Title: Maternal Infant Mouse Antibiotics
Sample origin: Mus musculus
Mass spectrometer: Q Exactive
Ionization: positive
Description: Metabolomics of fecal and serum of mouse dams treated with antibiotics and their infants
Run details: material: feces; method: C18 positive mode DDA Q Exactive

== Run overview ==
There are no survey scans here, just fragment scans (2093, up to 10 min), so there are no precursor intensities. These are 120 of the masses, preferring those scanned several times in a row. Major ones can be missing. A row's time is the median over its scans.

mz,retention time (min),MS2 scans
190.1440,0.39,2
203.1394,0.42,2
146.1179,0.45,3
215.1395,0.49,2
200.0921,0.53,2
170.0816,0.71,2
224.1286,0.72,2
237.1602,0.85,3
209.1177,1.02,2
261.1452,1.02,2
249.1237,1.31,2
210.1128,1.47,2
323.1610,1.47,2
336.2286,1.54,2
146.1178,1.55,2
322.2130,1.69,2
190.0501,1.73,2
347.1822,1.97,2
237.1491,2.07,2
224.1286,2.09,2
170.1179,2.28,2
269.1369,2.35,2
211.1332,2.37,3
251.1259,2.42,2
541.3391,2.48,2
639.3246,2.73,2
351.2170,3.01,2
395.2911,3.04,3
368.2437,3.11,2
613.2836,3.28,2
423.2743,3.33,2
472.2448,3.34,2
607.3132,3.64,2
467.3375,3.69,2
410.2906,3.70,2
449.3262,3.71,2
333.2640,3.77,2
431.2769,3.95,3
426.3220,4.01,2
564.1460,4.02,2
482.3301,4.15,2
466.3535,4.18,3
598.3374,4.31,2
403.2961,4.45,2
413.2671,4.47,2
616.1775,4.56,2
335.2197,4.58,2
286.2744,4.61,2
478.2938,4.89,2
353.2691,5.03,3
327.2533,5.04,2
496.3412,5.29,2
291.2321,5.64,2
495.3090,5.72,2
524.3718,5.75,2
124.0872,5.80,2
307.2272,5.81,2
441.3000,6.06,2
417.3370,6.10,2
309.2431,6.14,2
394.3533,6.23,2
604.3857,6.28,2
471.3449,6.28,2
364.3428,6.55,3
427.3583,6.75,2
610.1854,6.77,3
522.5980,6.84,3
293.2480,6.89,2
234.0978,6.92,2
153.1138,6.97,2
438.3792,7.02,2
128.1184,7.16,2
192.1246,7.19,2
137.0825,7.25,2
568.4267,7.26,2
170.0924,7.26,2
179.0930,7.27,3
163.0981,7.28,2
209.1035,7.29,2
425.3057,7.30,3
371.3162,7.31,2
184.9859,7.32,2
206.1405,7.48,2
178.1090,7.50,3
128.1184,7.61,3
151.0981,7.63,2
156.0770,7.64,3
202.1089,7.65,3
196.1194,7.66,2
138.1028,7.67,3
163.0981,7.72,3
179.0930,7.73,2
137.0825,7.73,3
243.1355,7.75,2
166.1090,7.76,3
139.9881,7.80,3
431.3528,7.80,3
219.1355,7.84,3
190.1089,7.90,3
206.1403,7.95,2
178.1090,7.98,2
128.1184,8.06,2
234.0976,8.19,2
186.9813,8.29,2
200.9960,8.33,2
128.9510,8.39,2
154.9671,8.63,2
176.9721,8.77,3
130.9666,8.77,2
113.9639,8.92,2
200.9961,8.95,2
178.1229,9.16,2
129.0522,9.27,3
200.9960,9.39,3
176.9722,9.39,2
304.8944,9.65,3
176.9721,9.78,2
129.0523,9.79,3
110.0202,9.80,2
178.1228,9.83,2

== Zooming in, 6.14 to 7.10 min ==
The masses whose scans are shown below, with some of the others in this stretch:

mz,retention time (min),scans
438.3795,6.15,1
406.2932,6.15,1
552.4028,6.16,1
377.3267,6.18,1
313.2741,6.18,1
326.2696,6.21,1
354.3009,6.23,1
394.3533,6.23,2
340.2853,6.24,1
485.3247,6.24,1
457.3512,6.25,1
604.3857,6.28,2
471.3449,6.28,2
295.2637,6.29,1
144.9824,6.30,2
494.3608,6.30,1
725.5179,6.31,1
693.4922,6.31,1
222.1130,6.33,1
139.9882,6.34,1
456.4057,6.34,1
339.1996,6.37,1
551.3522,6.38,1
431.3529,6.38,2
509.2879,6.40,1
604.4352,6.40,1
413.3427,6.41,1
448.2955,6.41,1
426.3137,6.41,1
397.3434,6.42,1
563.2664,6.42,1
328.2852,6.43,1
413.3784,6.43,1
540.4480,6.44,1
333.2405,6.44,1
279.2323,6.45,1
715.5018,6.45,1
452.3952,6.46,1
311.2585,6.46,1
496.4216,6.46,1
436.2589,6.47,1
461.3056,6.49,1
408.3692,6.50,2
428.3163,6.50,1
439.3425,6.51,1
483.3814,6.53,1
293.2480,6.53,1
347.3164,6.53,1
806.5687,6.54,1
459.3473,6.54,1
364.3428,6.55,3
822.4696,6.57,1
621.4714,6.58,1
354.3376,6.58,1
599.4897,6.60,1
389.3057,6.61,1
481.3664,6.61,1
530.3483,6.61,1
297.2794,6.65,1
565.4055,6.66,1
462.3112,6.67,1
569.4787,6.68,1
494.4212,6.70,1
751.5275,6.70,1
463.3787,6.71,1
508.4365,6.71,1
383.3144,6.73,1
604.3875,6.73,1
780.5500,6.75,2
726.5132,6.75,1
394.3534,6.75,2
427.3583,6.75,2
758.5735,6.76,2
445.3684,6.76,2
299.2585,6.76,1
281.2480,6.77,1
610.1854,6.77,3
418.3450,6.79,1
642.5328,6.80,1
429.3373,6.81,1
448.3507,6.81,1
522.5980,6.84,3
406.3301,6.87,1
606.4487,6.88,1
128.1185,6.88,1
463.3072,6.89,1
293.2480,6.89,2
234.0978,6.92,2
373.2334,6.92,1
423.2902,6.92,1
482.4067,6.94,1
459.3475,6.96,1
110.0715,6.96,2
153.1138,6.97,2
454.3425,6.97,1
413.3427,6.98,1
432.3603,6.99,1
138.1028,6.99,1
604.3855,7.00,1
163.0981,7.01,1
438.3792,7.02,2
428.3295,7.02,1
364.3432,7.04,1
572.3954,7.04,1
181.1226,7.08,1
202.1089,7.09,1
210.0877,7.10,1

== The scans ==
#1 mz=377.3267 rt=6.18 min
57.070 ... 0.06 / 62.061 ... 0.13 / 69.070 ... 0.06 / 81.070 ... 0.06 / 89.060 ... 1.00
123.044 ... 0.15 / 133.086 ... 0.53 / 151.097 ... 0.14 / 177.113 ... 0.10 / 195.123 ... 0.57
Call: [M+H]+ of C21H44O5; a weak lead is 2-[2-[2-(2-tridecoxyethoxy)ethoxy]ethoxy]ethanol, CCCCCCCCCCCCCOCCOCCOCCOCCO or something close to it. (p = 0.58) Class: Organooxygen compounds.

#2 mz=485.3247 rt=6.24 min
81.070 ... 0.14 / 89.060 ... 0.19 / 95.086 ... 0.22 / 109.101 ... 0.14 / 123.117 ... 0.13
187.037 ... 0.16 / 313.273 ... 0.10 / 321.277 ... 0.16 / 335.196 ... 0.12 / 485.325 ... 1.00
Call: Ion formula C28H46NaO5+; adduct and structure open. Another ion of the same compound would help confirm this. (p = 0.94)

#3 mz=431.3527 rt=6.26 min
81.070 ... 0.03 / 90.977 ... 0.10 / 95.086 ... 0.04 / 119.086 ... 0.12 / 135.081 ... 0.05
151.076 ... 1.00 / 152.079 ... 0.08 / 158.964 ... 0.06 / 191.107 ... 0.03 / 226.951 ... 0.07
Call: Ion formula C28H47O3+; adduct and structure open. Another ion of the same compound would help confirm this. (p = 0.92)

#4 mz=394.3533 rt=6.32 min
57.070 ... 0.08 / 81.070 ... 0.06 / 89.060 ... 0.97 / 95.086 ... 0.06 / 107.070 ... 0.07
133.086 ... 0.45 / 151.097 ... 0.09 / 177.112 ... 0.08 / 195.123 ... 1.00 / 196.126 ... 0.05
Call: Comes out with scan 1, and the two masses fit one molecule, C21H44O5, as [M+H]+ there and [M+NH4]+ here. That would make the ion C21H48NO5+.
Ranked candidates for C21H44O5 [M+NH4]+: 2-[2-[2-(2-tridecoxyethoxy)ethoxy]ethoxy]ethanol, CCCCCCCCCCCCCOCCOCCOCCOCCO, p=0.13; 2-[2-[2-(2-tridecan-7-yloxyethoxy)ethoxy]ethoxy]ethanol, CCCCCCC(CCCCCC)OCCOCCOCCOCCO, p=0.06; CCCCCCCCCCCC(C)OCCOCCOCCOCCO (in silico), p=0.04; something else, p=0.77

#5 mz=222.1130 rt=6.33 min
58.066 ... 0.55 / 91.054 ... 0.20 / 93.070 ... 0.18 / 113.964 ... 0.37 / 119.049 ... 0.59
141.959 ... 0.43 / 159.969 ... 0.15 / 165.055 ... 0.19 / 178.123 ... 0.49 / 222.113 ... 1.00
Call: Ion formula C12H16NO3+; adduct and structure open. (p = 1.00)

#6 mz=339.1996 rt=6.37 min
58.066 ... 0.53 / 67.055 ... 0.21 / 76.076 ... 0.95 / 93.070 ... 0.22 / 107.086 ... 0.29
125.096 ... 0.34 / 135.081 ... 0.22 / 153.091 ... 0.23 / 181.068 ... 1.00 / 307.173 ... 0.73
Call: Mass differences fit CH4O to 307.173. Fragments with one fitting formula: 153.091 C9H13O2+, 125.096 C8H13O+, 107.086 C8H11+, 93.070 C7H9+, 76.076 C3H10NO+.

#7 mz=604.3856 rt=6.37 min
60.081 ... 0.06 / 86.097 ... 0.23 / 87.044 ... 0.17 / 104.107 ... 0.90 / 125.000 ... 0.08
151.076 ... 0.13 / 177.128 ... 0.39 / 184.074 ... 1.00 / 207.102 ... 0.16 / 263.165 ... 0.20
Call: Fragments with one fitting formula: 151.076 C9H11O2+, 104.107 C5H14NO+, 87.044 C4H7O2+, 86.097 C5H12N+, 60.081 C3H10N+.

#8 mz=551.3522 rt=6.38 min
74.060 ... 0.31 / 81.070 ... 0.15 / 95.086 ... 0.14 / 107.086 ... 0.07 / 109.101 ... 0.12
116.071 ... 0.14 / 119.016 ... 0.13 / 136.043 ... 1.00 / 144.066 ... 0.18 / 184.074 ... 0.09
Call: Ion formula probably C30H51N2O5S+. (p = 0.66)

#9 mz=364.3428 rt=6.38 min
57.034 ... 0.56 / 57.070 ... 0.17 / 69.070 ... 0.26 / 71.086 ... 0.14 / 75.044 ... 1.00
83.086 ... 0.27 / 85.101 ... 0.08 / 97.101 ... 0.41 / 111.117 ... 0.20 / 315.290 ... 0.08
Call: [M+NH4]+ of C20H42O4; a weak lead is 1-O-(2R-methoxy-hexadecyl)-glycerol, CCCCCCCCCCCCCCC(COCC(O)CO)OC or something close to it. (p = 0.52)

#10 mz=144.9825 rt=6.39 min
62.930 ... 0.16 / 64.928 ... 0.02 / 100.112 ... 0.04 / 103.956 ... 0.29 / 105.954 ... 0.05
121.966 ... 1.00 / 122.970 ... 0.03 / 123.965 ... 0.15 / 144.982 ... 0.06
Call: Likely inorganic or metal-containing ion. (p = 0.80)

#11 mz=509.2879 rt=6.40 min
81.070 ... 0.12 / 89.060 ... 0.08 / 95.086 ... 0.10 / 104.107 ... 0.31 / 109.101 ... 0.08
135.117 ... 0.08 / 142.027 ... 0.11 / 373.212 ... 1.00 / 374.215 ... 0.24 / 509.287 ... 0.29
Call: Ion formula C29H42NaO6+; adduct and structure open. Another ion of the same compound would help confirm this.

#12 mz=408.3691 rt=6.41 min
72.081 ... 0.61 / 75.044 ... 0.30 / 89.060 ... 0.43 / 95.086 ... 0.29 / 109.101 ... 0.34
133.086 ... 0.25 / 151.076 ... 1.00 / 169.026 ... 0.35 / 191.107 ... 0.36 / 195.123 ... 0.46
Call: Ion formula C22H50NO5+; adduct and structure open. (p = 0.97) Class: Organooxygen compounds. A better scan would help confirm this.

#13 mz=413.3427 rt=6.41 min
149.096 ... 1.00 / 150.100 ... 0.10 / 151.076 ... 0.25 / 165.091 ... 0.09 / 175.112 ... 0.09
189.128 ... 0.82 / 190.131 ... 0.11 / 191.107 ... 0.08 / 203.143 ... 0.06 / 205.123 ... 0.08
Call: Ion formula probably C28H45O2+. A better scan would help confirm this. (p = 0.85).
Ranked candidates for C28H44O2 [M+H]+: CC(C)=CCCC(C)CCCC(C)=CCCC1(C)CCc2cc(O)c(C)c(C)c2O1, p=0.25; CC(=CCCC1(C)CCc2c(C)c(O)cc(C)c2O1)CCC=C(C)CCCC(C)C, p=0.14; C=CC(C(C)CCC=C(C)CCCC(C)C)C1(C)CCc2c(C)c(O)cc(C)c2O1, p=0.03; something else, p=0.58

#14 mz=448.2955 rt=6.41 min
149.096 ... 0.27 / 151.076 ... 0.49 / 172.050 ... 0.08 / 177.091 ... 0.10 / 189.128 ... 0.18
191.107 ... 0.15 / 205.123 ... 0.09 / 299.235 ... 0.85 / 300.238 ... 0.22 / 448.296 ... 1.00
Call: Fragments with one fitting formula: 151.076 C9H11O2+, 149.096 C10H13O+.

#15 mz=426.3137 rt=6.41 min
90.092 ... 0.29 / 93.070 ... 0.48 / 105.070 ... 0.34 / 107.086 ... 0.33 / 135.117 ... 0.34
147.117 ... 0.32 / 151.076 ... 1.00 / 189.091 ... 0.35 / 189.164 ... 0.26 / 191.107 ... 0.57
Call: Formula candidates: C23H41FN3O3+ 0.82; C24H45NO3P+ 0.16. If right, neutral C23H40FN3O3, [M+H]+. Fragments with one fitting formula: 151.076 C9H11O2+, 135.117 C10H15+, 107.086 C8H11+, 105.070 C8H9+, 93.070 C7H9+.

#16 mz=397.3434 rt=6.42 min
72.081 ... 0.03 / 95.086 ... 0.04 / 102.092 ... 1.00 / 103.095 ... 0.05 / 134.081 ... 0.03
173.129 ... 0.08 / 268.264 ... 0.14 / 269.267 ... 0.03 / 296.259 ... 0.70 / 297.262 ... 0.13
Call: Ion formula probably C23H45N2O3+. Another ion of the same compound would help confirm this. (p = 0.52)

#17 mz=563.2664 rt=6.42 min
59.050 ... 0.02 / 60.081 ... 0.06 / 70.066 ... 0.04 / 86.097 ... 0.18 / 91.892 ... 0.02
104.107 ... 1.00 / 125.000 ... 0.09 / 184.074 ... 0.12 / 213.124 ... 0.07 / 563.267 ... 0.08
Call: Fragments with one fitting formula: 104.107 C5H14NO+, 86.097 C5H12N+, 60.081 C3H10N+.

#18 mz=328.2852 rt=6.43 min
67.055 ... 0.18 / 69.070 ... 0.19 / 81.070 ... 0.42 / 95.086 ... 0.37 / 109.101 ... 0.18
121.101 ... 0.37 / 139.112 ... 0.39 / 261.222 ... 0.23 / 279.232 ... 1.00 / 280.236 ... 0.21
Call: C19H38NO3+; most likely C19H34O3 as [M+NH4]+. No structure assigned. (p = 0.88)

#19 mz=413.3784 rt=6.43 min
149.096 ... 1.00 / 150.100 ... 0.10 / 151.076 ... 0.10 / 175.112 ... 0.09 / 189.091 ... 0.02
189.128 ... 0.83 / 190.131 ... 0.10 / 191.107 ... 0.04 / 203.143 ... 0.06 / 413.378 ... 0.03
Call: [M+H-H2O]+ of C29H50O2; a weak lead is alpha-Tocopherol, Cc1c(C)c2c(c(C)c1O)CCC(C)(CCCC(C)CCCC(C)CCCC(C)C)O2 or something close to it. (p = 0.61) Class: Prenol lipids.

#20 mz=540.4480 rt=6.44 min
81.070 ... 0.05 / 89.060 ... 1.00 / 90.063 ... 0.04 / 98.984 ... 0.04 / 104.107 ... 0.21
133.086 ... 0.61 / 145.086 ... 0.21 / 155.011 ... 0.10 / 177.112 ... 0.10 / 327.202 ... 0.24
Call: Ion formula C28H62NO8+; adduct and structure open. (p = 0.97) Class: Organooxygen compounds. A better scan would help confirm this.

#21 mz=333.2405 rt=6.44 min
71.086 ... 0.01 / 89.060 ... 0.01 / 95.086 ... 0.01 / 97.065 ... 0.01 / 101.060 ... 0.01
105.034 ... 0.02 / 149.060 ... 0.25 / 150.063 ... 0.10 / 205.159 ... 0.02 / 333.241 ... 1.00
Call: Appears at about the same time as scan 18, and together they fit one molecule, C19H34O3, as [M+NH4]+ there and [M+Na]+ here. That would make the ion C19H34NaO3+.

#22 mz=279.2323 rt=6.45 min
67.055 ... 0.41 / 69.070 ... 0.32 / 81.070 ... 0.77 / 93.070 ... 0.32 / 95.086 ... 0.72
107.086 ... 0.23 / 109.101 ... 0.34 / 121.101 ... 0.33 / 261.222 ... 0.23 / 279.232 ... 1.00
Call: Ion formula C18H31O2+; adduct and structure open. (p = 1.00) Class: Fatty Acyls.

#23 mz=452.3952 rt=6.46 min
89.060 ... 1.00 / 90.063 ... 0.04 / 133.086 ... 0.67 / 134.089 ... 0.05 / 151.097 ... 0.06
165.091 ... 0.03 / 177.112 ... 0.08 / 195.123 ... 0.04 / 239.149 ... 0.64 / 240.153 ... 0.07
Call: Likely CCCCCCCCCCCCCCOCCOCCOCCOCCOCCO or a close isomer (C24H50O6, [M+NH4]+). (p = 0.74) Class: Organooxygen compounds.

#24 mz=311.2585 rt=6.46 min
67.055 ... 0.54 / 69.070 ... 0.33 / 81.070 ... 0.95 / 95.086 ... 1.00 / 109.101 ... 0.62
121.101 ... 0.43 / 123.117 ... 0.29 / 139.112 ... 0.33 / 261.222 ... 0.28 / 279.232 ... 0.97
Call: Comes out with scan 18, and the two masses fit one molecule, C19H34O3, as [M+NH4]+ there and [M+H]+ here. That would make the ion C19H35O3+.

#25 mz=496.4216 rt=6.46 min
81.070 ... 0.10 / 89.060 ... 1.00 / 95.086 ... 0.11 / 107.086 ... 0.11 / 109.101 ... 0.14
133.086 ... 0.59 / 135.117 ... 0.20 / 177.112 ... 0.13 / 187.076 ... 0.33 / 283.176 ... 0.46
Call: C26H58NO7+; most likely C26H54O7 as [M+NH4]+. No structure assigned. A better scan would help confirm this. (p = 0.85).
Ranked candidates for C26H54O7 [M+NH4]+: 3,6,9,12,15,18-Hexaoxadotriacontan-1-ol, CCCCCCCCCCCCCCOCCOCCOCCOCCOCCOCCO, p=0.28; CCCCCCCCCCCCC(C)OCCOCCOCCOCCOCCOCCO (in silico), p=0.05; something else, p=0.67

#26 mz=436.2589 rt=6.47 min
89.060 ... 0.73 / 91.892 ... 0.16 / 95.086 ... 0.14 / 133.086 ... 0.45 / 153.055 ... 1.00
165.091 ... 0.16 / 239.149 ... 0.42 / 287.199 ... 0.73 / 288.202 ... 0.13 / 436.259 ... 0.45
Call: Fragments with one fitting formula: 165.091 C10H13O2+, 153.055 C8H9O3+, 133.086 C6H13O3+, 95.086 C7H11+, 89.060 C4H9O2+.

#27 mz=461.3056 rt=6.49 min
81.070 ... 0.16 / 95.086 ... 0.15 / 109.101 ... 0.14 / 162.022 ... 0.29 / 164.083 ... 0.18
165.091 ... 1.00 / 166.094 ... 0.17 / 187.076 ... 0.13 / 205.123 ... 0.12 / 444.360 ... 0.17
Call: C31H41O3+; most likely C31H40O3 as [M+H]+. No structure assigned. A better scan would help confirm this. (p = 0.72).
Ranked candidates for C31H40O3 [M+H]+: CC(=CCCC(C)=CCC1=C(C)C(=O)c2ccccc2C1=O)CCC=C(C)CCC1OC1(C)C, p=0.15; omega-hydroxymenaquinone-4, CC(=CCCC(C)=CCCC(C)=CCCC(C)=CCC1=C(C)C(=O)c2ccccc2C1=O)CO, p=0.08; something else, p=0.77

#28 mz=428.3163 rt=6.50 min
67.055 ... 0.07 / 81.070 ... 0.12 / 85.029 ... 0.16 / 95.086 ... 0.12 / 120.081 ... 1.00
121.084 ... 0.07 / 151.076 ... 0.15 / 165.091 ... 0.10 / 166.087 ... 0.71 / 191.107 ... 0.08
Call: C27H42NO3+; most likely C27H41NO3 as [M+H]+. No structure assigned. (p = 0.91) Class: Carboxylic acids and derivatives.

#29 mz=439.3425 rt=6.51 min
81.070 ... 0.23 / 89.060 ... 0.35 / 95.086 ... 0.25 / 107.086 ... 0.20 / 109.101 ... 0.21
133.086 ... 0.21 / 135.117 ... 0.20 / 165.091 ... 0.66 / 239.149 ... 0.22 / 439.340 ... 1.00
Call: Fragments with one fitting formula: 165.091 C10H13O2+, 133.086 C6H13O3+, 95.086 C7H11+, 89.060 C4H9O2+, 81.070 C6H9+.

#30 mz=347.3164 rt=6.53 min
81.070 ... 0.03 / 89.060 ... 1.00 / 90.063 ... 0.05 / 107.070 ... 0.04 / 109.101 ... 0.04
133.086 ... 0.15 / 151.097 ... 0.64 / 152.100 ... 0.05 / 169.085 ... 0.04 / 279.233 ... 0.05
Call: Elutes with scan 9, and the two masses fit one molecule, C20H42O4, as [M+NH4]+ there and [M+H]+ here. Without that clue: Likely 2-[2-(2-tetradecoxyethoxy)ethoxy]ethanol, CCCCCCCCCCCCCCOCCOCCOCCO or a close isomer (C20H42O4, [M+H]+). (p = 0.73) Class: Organooxygen compounds.

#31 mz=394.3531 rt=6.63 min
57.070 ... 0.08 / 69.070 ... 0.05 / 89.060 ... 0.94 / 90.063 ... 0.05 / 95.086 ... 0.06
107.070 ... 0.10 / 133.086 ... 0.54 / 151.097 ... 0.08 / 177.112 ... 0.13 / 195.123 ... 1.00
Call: C21H48NO5+; most likely C21H44O5 as [M+NH4]+. No structure assigned. (p = 0.97). Class: Organooxygen compounds.
Ranked candidates for C21H44O5 [M+NH4]+: 2-[2-[2-(2-tridecoxyethoxy)ethoxy]ethoxy]ethanol, CCCCCCCCCCCCCOCCOCCOCCOCCO, p=0.13; 2-[2-[2-(2-tridecan-7-yloxyethoxy)ethoxy]ethoxy]ethanol, CCCCCCC(CCCCCC)OCCOCCOCCOCCO, p=0.06; CCCCCCCCCCCC(C)OCCOCCOCCOCCO (in silico), p=0.04; something else, p=0.77

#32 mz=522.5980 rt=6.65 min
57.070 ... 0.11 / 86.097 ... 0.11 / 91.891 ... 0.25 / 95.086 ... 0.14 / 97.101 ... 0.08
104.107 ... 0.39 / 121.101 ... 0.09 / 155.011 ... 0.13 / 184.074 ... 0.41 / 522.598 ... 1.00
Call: Fragments with one fitting formula: 104.107 C5H14NO+, 97.101 C7H13+, 95.086 C7H11+, 86.097 C5H12N+, 57.070 C4H9+.

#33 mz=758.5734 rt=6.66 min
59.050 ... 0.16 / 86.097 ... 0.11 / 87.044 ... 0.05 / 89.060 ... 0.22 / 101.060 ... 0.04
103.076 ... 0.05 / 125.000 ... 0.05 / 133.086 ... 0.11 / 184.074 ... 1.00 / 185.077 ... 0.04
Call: Lipid: PC 34:2 (C42H80NO8P, [M+H]+).

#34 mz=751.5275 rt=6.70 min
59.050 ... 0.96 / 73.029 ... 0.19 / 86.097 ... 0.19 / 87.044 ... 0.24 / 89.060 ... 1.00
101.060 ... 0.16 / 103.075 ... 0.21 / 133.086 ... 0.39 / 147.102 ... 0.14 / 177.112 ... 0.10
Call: Fragments with one fitting formula: 133.086 C6H13O3+, 103.075 C5H11O2+, 89.060 C4H9O2+, 87.044 C4H7O2+, 59.050 C3H7O+.

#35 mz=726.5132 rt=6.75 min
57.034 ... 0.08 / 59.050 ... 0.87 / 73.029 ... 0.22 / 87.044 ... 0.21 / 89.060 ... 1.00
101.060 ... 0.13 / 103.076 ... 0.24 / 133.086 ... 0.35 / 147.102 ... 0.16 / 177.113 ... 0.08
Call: Formula candidates: C38H73NNaO10+ 0.22. Fragments with one fitting formula: 133.086 C6H13O3+, 103.076 C5H11O2+, 89.060 C4H9O2+, 73.029 C3H5O2+, 59.050 C3H7O+.

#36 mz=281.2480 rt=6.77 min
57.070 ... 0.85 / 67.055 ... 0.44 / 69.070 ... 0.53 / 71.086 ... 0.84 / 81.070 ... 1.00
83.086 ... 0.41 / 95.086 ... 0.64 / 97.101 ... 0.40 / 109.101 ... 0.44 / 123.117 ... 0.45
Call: Ion formula C18H33O2+; adduct and structure open. (p = 1.00) Class: Fatty Acyls.

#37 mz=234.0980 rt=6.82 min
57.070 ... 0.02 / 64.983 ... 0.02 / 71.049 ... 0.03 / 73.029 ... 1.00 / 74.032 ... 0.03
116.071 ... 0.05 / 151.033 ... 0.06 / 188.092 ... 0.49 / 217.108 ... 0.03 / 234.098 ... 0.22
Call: Ion formula C9H16NO6+; adduct and structure open. (p = 0.99). Class: Carboxylic acids and derivatives.
Ranked candidates for C9H15NO6 [M+H]+: 2-[bis(2-formyloxyethyl)amino]ethyl formate, O=COCCN(CCOC=O)CCOC=O, p=0.42; 3-[bis(2-formyloxyethyl)amino]propanoic acid, O=COCCN(CCOC=O)CCC(=O)O, p=0.05; 3-[bis(2-carboxyethyl)amino]propanoic acid, O=C(O)CCN(CCC(=O)O)CCC(=O)O, p=0.04; something else, p=0.49

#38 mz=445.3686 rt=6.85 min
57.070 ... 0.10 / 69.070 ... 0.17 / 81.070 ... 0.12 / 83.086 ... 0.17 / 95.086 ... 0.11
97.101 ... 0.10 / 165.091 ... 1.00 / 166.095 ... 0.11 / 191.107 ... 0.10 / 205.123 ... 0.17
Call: C29H49O3+; most likely C29H48O3 as [M+H]+. No structure assigned. (p = 0.71). Class: Prenol lipids.
Ranked candidates for C29H48O3 [M+H]+: Cc1c(C)c2c(c(C)c1O)CC(=O)C(C)(CCCC(C)CCCC(C)CCCC(C)C)O2, p=0.09; Cc1c(C)c2c(c(C)c1O)CCC(C)(CCCC(C)CCCC(C)CCCC1(C)CO1)O2 (in silico), p=0.07; Cc1c(C)c2c(c(C)c1O)CCC(C)(CCCC(C)CCCC(C)CCC1OC1(C)C)O2 (in silico), p=0.03; something else, p=0.81

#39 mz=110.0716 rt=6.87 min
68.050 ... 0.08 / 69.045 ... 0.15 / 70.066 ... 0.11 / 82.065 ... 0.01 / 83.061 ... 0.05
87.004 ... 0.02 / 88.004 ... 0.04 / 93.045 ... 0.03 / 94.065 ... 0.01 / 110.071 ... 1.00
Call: Ion formula C5H8N3+; adduct and structure open. (p = 1.00)

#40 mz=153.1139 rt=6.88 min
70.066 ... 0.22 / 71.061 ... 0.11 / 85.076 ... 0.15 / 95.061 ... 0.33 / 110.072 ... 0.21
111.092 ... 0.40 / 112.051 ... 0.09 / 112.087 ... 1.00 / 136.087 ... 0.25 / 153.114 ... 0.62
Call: Ion formula C7H13N4+; adduct and structure open. (p = 0.98)

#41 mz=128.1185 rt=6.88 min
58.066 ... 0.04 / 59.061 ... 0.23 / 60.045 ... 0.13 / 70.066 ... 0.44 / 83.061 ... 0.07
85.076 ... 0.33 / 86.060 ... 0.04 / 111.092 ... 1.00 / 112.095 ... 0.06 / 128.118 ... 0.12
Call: Ion formula C6H14N3+; adduct and structure open. (p = 1.00).
Ranked candidates for C6H13N3 [M+H]+: 2-(2-methyl-4,5-dihydroimidazol-1-yl)ethanamine, CC1=NCCN1CCN, p=0.10; something else, p=0.90

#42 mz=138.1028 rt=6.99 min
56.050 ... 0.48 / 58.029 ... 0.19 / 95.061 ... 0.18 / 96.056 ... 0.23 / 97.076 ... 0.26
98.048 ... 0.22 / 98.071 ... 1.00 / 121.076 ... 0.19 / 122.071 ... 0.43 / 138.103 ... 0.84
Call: Ion formula C7H12N3+; adduct and structure open. (p = 0.96)

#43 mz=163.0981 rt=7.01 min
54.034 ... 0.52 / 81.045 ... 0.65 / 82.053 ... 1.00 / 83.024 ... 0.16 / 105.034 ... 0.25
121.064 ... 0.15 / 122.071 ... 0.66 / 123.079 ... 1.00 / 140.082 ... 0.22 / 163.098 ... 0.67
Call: Ion formula C8H11N4+; adduct and structure open. (p = 1.00)

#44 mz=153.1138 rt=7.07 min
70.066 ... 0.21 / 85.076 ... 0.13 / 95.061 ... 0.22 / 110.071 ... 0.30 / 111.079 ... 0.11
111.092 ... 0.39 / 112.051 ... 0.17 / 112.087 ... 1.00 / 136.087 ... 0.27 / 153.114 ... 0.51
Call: Ion formula C7H13N4+; adduct and structure open. (p = 0.98)

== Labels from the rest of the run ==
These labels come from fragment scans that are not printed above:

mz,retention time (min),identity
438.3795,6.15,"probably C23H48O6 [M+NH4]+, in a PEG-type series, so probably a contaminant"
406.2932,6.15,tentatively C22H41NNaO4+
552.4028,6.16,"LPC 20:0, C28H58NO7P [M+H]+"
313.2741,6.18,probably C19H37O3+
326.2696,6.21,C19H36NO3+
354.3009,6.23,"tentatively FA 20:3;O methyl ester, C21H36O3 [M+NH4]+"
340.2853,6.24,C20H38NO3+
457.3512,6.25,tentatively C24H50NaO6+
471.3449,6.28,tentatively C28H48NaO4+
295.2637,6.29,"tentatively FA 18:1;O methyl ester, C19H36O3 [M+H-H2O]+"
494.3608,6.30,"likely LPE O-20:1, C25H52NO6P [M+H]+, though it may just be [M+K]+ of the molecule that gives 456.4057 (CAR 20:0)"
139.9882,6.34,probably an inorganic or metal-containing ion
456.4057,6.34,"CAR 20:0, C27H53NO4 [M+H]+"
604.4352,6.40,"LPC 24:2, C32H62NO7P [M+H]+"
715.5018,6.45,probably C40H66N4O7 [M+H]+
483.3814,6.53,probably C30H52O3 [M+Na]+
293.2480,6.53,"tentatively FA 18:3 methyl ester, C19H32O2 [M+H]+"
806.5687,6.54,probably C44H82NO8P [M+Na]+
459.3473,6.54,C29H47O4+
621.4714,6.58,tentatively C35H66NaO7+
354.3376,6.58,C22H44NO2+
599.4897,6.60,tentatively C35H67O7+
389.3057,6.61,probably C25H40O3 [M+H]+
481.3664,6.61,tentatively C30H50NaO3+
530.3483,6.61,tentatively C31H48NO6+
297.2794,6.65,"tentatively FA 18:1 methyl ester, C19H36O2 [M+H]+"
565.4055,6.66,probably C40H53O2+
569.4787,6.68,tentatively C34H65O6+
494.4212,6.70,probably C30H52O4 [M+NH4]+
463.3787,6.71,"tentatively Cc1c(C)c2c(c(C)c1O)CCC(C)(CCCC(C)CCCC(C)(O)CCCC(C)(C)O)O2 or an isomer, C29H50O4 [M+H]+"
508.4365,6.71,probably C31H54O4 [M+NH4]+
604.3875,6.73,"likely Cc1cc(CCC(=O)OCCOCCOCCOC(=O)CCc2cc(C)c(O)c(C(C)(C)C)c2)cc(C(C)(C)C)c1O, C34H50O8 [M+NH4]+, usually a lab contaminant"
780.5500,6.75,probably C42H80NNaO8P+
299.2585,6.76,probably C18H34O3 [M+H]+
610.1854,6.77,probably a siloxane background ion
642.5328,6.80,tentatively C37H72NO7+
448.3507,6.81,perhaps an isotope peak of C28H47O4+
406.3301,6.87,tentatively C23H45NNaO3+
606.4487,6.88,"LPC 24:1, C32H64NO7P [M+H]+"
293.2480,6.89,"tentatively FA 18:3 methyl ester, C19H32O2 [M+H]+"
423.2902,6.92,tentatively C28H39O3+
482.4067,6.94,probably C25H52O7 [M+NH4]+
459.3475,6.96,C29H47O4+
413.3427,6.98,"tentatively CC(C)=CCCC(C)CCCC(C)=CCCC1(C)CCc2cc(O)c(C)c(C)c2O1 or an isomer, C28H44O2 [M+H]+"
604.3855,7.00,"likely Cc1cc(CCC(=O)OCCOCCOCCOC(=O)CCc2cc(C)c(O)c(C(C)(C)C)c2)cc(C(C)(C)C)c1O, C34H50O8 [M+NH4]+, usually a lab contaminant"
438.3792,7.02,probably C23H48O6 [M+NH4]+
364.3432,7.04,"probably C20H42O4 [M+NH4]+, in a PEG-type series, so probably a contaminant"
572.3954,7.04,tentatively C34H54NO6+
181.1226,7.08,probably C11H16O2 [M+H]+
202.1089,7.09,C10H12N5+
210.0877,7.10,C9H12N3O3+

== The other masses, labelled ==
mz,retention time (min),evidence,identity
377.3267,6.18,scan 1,"tentatively 2-[2-[2-(2-tridecoxyethoxy)ethoxy]ethoxy]ethanol or an isomer, C21H44O5 [M+H]+, usually a lab contaminant"
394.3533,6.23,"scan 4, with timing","probably [M+NH4]+ of the molecule that gives 377.3267 (C21H44O5), usually a lab contaminant"
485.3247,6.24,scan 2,probably C28H46NaO5+
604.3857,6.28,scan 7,not assigned
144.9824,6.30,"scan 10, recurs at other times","probably an inorganic or metal-containing ion (perhaps background, or a peak's tail)"
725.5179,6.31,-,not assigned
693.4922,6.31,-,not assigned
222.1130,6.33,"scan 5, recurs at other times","C12H16NO3+ (perhaps background, or a peak's tail)"
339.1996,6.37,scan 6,not assigned
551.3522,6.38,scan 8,tentatively C30H51N2O5S+
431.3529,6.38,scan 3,probably C28H47O3+
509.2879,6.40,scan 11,probably C29H42NaO6+
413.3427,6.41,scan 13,tentatively C28H45O2+
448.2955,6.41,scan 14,not assigned
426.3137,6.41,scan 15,not assigned
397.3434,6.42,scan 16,tentatively C23H45N2O3+
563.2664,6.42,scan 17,not assigned
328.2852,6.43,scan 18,probably C19H34O3 [M+NH4]+
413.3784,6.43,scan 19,"tentatively alpha-Tocopherol or an isomer, C29H50O2 [M+H-H2O]+"
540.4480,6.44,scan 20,"probably C28H62NO8+, in a PEG-type series, so probably a contaminant"
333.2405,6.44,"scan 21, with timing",probably [M+Na]+ of the molecule that gives 328.2852 (C19H34O3)
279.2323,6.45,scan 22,C18H31O2+
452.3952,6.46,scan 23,"likely CCCCCCCCCCCCCCOCCOCCOCCOCCOCCO or an isomer, C24H50O6 [M+NH4]+, usually a lab contaminant"
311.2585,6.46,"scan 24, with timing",probably [M+H]+ of the molecule that gives 328.2852 (C19H34O3)
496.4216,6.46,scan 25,"probably C26H54O7 [M+NH4]+, in a PEG-type series, so probably a contaminant"
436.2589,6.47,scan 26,not assigned
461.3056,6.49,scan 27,probably C31H40O3 [M+H]+
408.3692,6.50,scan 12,"probably C22H50NO5+, in a PEG-type series, so probably a contaminant"
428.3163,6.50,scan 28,probably C27H41NO3 [M+H]+
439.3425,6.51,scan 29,not assigned
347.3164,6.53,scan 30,"likely 2-[2-(2-tetradecoxyethoxy)ethoxy]ethanol or an isomer, C20H42O4 [M+H]+, usually a lab contaminant"
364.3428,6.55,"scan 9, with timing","tentatively 1-O-(2R-methoxy-hexadecyl)-glycerol or an isomer, C20H42O4 [M+NH4]+, though it may just be [M+NH4]+ of the molecule that gives 347.3164 (likely 2-[2-(2-tetradecoxyethoxy)ethoxy]ethanol or an isomer), usually a lab contaminant"
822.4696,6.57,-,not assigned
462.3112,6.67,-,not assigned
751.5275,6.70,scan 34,not assigned
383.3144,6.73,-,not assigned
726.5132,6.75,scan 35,not assigned
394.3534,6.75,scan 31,probably C21H44O5 [M+NH4]+
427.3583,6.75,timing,probably [M+H-2H2O]+ of the molecule that gives 463.3787 (C29H50O4)
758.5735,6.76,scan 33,"PC 34:2, C42H80NO8P [M+H]+"
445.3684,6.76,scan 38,probably C29H48O3 [M+H]+
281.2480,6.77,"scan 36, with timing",probably [M+H-H2O]+ of the molecule that gives 299.2585 (C18H34O3)
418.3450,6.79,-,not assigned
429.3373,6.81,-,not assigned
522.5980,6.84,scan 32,not assigned
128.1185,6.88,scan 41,C6H14N3+
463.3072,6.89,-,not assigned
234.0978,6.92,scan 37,C9H16NO6+
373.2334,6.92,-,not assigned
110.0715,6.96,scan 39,C5H8N3+
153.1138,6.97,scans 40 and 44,C7H13N4+
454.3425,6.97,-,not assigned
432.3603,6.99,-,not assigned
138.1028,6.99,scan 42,C7H12N3+
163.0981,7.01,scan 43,C8H11N4+
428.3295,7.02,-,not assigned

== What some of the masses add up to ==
- At 6.18 min, 2 masses probably come from one molecule, tentatively 2-[2-[2-(2-tridecoxyethoxy)ethoxy]ethoxy]ethanol or an isomer (C21H44O5), usually a lab contaminant: 377.3267 [M+H]+ and 394.3533 [M+NH4]+.
- At 6.43 min, 3 masses probably come from one molecule, C19H34O3: 328.2852 [M+NH4]+, 311.2585 [M+H]+ and 333.2405 [M+Na]+.
- At 6.71 min, 2 masses probably come from one molecule, tentatively Cc1c(C)c2c(c(C)c1O)CCC(C)(CCCC(C)CCCC(C)(O)CCCC(C)(C)O)O2 or an isomer (C29H50O4): 463.3787 [M+H]+ and 427.3583 [M+H-2H2O]+.
- At 6.76 min, 2 masses probably come from one molecule, C18H34O3: 299.2585 [M+H]+ and 281.2480 [M+H-H2O]+.